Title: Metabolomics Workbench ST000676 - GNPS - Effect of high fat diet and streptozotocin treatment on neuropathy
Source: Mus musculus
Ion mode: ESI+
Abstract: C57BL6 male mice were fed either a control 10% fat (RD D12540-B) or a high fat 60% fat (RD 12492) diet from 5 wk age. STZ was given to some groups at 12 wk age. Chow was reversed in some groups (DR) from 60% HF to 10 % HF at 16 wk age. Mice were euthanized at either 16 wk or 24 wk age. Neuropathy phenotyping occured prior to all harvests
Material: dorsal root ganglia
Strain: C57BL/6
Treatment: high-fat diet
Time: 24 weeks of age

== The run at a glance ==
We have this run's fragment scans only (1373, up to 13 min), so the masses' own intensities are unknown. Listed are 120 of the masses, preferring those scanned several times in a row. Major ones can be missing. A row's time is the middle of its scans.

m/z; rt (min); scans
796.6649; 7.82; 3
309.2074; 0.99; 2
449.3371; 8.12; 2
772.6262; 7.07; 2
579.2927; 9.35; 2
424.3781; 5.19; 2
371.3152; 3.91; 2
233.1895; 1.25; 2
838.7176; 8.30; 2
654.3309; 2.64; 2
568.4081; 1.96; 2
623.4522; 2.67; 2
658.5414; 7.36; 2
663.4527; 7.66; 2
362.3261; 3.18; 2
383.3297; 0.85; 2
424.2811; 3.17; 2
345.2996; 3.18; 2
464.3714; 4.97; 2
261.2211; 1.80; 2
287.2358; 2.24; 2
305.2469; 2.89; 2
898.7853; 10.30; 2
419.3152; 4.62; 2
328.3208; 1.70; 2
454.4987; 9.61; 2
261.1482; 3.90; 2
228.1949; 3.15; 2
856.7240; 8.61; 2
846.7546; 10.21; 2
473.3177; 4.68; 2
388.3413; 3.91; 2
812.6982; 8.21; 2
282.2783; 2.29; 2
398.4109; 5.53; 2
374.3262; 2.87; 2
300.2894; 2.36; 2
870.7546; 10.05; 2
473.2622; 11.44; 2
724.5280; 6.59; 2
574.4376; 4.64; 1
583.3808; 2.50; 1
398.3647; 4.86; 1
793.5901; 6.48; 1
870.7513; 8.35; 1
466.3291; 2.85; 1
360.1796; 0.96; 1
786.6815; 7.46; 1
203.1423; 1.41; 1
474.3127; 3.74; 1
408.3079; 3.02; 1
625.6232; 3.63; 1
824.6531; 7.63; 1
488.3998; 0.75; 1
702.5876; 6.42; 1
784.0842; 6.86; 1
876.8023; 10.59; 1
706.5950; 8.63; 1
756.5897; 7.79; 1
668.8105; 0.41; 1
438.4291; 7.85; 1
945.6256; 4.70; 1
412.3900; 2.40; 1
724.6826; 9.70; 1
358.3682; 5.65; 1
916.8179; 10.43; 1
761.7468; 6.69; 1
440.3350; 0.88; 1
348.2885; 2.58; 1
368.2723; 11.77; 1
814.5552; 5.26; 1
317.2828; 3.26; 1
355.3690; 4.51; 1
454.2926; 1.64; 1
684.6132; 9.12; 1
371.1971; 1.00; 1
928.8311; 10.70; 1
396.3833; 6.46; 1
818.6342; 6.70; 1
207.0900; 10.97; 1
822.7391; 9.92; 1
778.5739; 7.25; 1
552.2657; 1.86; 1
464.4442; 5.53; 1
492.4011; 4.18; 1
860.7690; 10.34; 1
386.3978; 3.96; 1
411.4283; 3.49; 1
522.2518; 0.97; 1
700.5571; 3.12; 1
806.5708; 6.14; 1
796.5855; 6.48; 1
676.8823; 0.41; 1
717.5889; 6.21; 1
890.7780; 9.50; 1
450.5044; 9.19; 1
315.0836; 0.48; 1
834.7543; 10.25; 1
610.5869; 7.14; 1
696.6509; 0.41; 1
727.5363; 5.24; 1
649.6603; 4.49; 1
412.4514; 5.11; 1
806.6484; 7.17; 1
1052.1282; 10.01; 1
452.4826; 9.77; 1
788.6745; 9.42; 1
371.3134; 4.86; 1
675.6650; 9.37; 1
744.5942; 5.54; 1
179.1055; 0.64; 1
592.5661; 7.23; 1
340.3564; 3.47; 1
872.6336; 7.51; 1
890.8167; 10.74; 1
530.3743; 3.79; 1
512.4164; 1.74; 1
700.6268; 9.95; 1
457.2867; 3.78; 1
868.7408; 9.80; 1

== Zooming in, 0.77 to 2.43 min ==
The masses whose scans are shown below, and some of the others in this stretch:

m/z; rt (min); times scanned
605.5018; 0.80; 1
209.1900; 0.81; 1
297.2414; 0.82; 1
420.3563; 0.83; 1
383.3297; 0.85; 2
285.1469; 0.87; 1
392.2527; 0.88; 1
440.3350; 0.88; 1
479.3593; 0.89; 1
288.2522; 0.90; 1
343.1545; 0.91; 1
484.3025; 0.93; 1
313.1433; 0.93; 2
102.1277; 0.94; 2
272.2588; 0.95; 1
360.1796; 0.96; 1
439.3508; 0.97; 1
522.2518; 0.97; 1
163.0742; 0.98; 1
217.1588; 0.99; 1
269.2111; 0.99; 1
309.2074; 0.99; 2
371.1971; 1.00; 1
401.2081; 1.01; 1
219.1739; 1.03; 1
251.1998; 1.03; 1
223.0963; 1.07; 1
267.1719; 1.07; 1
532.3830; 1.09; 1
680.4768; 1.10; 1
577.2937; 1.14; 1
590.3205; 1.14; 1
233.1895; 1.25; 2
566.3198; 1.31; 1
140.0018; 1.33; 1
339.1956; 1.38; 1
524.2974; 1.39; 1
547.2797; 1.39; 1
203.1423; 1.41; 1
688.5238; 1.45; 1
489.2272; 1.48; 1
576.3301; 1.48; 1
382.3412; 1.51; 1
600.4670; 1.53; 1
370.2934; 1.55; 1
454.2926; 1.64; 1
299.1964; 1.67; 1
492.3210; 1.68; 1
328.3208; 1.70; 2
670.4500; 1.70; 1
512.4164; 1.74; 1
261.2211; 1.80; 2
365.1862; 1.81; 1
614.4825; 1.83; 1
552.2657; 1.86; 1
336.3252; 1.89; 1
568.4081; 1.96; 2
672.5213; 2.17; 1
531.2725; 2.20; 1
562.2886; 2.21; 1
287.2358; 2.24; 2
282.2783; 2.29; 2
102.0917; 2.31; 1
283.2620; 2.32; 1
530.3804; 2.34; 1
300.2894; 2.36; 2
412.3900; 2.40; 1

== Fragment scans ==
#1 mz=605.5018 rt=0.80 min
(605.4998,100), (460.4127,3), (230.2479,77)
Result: Ranked ion formulas (unconfirmed): C40H65N2O2+ 0.13.

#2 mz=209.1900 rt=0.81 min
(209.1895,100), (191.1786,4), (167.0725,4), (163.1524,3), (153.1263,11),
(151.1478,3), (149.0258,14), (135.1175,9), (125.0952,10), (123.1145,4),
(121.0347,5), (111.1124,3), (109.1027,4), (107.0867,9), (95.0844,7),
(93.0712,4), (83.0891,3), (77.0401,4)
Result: Ion formula C14H25O+; adduct and structure open. A better scan would help confirm this.

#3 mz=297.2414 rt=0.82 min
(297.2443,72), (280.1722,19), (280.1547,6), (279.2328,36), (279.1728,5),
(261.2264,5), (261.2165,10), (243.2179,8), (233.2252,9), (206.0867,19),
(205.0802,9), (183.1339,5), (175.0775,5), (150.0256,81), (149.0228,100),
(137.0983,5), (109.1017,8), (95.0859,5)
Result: Ion formula C18H33O3+; adduct and structure open.

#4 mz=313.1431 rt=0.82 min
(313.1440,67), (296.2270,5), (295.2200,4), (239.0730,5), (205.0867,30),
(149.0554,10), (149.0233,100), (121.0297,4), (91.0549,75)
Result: Tentative composition C19H21O4+. May be an in-source fragment. Estimated probability 0.75.
Peak assignments:
  91.0549 = C7H7+
  149.0233 = C8H5O3+
  205.0867 = C12H13O3+
  313.1440 = C19H21O4+ (precursor)

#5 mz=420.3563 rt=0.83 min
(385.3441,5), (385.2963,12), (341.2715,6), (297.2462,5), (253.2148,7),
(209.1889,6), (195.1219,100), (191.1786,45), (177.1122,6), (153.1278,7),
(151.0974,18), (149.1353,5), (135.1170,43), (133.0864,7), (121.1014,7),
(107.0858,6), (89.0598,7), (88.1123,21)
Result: Small ions: 153.1278 C10H17O+, 135.1170 C10H15+, 133.0864 C6H13O3+, 121.1014 C9H13+, 107.0858 C8H11+, 89.0598 C4H9O2+, 88.1123 C5H14N+.

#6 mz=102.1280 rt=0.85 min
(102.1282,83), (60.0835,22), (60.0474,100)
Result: Tentative composition C6H16N+.

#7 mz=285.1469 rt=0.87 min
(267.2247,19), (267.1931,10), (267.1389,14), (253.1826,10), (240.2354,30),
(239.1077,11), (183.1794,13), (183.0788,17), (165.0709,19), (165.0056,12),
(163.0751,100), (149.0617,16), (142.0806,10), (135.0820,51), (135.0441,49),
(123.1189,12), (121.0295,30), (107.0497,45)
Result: Small ions: 107.0497 C7H7O+.

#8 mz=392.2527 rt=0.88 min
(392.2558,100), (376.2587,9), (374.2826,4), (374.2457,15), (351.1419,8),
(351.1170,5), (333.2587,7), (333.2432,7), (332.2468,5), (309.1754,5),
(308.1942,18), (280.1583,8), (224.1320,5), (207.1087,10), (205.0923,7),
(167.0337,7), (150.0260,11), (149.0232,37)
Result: Ion formula C21H34N3O4+; adduct and structure open. A better scan would help confirm this.

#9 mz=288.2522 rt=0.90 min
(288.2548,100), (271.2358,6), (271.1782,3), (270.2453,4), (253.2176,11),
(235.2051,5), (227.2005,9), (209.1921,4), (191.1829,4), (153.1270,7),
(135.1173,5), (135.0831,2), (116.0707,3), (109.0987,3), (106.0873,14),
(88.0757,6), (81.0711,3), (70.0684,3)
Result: Tentative composition C16H34NO3+.

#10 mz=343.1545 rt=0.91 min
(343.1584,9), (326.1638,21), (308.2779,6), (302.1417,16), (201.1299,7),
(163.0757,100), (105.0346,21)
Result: Tentatively Di(propylene glycol) dibenzoate, CC(COCC(C)OC(=O)c1ccccc1)OC(=O)c1ccccc1 or a related isomer (C20H22O5, [M+H]+). A better scan would help confirm this. Estimated probability 0.66.
Candidates for C20H22O5 [M+H]+, with the chance of each:
  Di(propylene glycol) dibenzoate, CC(COCC(C)OC(=O)c1ccccc1)OC(=O)c1ccccc1, p=0.38
  2-(2-benzoyloxypropoxy)propyl benzoate, CC(COC(=O)c1ccccc1)OCC(C)OC(=O)c1ccccc1, p=0.05
  3-(3-benzoyloxypropoxy)propyl benzoate, O=C(OCCCOCCCOC(=O)c1ccccc1)c1ccccc1, p=0.04
  not listed, p=0.53
Peak assignments:
  163.0757 = C10H11O2+

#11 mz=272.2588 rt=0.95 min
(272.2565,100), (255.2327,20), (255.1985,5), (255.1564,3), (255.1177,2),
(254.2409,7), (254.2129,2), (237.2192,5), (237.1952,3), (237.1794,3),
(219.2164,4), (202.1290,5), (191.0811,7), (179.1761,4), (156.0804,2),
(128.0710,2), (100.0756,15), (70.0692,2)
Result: Neutral losses: NH3 to 255.2327.

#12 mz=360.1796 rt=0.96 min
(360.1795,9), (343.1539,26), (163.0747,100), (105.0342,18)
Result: Tentatively Di(propylene glycol) dibenzoate, CC(COCC(C)OC(=O)c1ccccc1)OC(=O)c1ccccc1 or a related isomer (C20H22O5, [M+NH4]+). Estimated probability 0.58.
Candidates for C20H22O5 [M+NH4]+, with the chance of each:
  Di(propylene glycol) dibenzoate, CC(COCC(C)OC(=O)c1ccccc1)OC(=O)c1ccccc1, p=0.40
  3-(3-benzoyloxypropoxy)propyl benzoate, O=C(OCCCOCCCOC(=O)c1ccccc1)c1ccccc1, p=0.08
  2-(2-benzoyloxypropoxy)propyl benzoate, CC(COC(=O)c1ccccc1)OCC(C)OC(=O)c1ccccc1, p=0.04
  2-(1-benzoyloxypropan-2-yloxy)propyl benzoate, CC(COC(=O)c1ccccc1)OC(C)COC(=O)c1ccccc1, p=0.03
  not listed, p=0.45
Peak assignments:
  105.0342 = C7H5O+
  163.0747 = C10H11O2+
  343.1539 = C20H23O5+
  360.1795 = C20H26NO5+ (precursor)

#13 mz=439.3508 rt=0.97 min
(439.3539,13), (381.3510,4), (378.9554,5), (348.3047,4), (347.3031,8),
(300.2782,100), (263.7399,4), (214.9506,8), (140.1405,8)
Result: Ranked ion formulas (unconfirmed): C25H47N2O4+ 0.10.

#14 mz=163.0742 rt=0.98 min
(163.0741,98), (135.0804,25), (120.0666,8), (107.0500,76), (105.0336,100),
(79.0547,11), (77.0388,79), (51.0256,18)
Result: Tentative composition C10H11O2+. A better scan would help confirm this. Estimated probability 0.64.
Peak assignments:
  77.0388 = C6H5+
  79.0547 = C6H7+
  105.0336 = C7H5O+
  107.0500 = C7H7O+
  135.0804 = C9H11O+
  163.0741 = C10H11O2+ (precursor)

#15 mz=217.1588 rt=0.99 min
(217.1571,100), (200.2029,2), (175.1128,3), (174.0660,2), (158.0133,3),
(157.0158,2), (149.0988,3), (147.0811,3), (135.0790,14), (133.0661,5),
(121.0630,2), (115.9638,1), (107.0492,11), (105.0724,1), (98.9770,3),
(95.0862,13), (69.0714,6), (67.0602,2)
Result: Neutral losses: C3H6 to 175.1128. Small ions: 107.0492 C7H7O+, 95.0862 C7H11+.

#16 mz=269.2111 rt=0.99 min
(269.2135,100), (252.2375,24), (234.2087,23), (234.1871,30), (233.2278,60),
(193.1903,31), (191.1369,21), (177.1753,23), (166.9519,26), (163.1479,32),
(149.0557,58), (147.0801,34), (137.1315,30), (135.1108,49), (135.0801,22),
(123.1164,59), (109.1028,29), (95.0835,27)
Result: Tentative composition C16H29O3+.

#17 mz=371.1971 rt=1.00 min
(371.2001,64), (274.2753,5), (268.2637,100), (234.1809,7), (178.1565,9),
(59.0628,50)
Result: Tentative composition C21H27N2O4+. Another ion of the same compound would help confirm this.

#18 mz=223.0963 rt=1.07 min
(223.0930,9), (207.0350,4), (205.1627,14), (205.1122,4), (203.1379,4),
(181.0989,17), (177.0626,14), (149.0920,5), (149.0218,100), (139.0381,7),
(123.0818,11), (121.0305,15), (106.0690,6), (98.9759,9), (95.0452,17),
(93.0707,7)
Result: Ion C12H15O4+, likely [M+H]+ of C12H14O4; structure open. Some main peaks are unassigned, so the spectrum may be mixed.

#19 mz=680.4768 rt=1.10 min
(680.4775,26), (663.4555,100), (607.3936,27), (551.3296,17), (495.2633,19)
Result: [M+NH4]+ of C42H63O4P; probably Tris(2,4-di-tert-butylphenyl)phosphate, CC(C)(C)c1ccc(OP(=O)(Oc2ccc(C(C)(C)C)cc2C(C)(C)C)Oc2ccc(C(C)(C)C)cc2C(C)(C)C)c(C(C)(C)C)c1 or a near isomer. Estimated probability 0.78. Likely class: Organic phosphoric acids and derivatives.
Candidates for C42H63O4P [M+NH4]+, with the chance of each:
  Tris(2,4-di-tert-butylphenyl)phosphate, CC(C)(C)c1ccc(OP(=O)(Oc2ccc(C(C)(C)C)cc2C(C)(C)C)Oc2ccc(C(C)(C)C)cc2C(C)(C)C)c(C(C)(C)C)c1, p=0.36
  tris(3,5-ditert-butylphenyl) phosphate, CC(C)(C)c1cc(OP(=O)(Oc2cc(C(C)(C)C)cc(C(C)(C)C)c2)Oc2cc(C(C)(C)C)cc(C(C)(C)C)c2)cc(C(C)(C)C)c1, p=0.04
  not listed, p=0.60
Peak assignments:
  495.2633 = C30H40O4P+
  551.3296 = C34H48O4P+
  607.3936 = C38H56O4P+
  663.4555 = C42H64O4P+
  680.4775 = C42H67NO4P+ (precursor)

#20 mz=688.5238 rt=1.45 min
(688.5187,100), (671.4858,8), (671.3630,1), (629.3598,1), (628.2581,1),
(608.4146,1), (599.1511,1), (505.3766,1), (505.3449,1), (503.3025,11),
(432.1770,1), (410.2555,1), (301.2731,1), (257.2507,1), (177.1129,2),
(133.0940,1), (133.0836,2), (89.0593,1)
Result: Tentative composition C34H74NO12+. A better scan would help confirm this.

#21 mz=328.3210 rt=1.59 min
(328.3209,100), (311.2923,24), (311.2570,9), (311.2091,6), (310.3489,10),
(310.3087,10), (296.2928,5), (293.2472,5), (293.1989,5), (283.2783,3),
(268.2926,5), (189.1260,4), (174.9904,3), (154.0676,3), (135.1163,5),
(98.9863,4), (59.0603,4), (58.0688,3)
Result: Tentative composition C20H42NO2+.

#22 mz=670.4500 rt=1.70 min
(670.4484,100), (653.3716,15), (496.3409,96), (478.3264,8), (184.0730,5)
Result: Ranked ion formulas (unconfirmed): C36H64NO10+ 0.40.

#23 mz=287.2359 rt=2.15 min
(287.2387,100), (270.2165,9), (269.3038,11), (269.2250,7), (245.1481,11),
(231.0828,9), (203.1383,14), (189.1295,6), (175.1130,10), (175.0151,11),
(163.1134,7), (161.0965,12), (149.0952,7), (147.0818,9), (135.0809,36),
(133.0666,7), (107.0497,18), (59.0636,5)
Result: Ion formula C20H31O+; adduct and structure open.

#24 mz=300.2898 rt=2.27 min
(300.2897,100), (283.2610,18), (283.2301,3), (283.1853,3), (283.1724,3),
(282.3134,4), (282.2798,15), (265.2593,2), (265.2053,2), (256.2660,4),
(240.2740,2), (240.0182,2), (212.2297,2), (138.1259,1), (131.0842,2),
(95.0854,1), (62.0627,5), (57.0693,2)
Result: Ion formula C18H38NO2+; adduct and structure open.

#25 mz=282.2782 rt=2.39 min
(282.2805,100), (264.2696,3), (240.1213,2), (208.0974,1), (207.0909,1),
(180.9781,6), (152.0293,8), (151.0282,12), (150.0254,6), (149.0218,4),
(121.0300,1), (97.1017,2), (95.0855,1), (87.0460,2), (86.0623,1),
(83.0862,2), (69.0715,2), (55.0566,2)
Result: Tentative composition C18H36NO+. Another ion of the same compound would help confirm this.

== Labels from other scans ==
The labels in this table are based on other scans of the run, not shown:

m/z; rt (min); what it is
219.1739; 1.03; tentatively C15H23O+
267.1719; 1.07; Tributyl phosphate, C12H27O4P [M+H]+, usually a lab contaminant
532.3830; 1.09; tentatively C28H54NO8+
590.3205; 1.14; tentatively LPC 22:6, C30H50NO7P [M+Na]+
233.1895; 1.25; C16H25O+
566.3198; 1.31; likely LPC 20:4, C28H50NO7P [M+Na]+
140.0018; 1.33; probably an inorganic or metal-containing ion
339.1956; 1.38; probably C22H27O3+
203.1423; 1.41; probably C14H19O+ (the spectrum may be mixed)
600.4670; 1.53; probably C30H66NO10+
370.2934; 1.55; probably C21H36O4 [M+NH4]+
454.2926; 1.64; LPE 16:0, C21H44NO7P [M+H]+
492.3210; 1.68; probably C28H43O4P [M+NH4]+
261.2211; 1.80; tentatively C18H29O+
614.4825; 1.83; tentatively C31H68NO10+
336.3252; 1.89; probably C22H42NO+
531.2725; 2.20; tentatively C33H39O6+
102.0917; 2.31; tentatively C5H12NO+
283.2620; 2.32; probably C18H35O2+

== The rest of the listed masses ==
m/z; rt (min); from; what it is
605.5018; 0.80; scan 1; unknown
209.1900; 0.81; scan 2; probably C14H25O+
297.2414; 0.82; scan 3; probably C18H33O3+
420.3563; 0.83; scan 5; unknown
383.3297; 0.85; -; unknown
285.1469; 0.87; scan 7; unknown
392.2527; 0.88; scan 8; probably C21H34N3O4+
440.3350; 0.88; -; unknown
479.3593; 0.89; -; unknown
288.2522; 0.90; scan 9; tentatively C16H34NO3+
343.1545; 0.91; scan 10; tentatively Di(propylene glycol) dibenzoate or an isomer, C20H22O5 [M+H]+, usually a lab contaminant
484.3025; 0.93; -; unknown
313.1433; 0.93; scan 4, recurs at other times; tentatively C19H21O4+ (perhaps background, or a peak's tail)
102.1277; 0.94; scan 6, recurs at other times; tentatively C6H16N+ (perhaps background, or a peak's tail)
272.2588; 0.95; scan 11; unknown
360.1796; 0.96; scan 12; tentatively Di(propylene glycol) dibenzoate or an isomer, C20H22O5 [M+NH4]+, usually a lab contaminant
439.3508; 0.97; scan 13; unknown
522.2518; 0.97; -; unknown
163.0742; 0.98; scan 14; tentatively C10H11O2+
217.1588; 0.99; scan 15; unknown
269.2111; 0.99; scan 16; tentatively C16H29O3+
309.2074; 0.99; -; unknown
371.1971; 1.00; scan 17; tentatively C21H27N2O4+
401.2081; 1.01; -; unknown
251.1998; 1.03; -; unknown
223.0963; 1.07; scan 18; probably C12H14O4 [M+H]+ (the spectrum may be mixed)
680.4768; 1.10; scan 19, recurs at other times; likely Tris(2,4-di-tert-butylphenyl)phosphate or an isomer, C42H63O4P [M+NH4]+, usually a lab contaminant (perhaps background, or a peak's tail)
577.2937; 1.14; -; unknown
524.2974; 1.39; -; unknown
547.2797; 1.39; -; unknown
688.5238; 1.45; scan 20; tentatively C34H74NO12+
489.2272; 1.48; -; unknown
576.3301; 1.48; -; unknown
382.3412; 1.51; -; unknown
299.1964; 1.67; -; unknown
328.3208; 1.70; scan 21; tentatively C20H42NO2+
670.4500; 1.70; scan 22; unknown
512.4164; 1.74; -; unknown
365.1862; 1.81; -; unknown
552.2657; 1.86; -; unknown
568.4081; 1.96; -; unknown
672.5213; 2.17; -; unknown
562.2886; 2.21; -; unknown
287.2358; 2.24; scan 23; probably C20H31O+
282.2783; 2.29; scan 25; tentatively C18H36NO+
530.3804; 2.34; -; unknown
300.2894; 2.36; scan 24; probably C18H38NO2+
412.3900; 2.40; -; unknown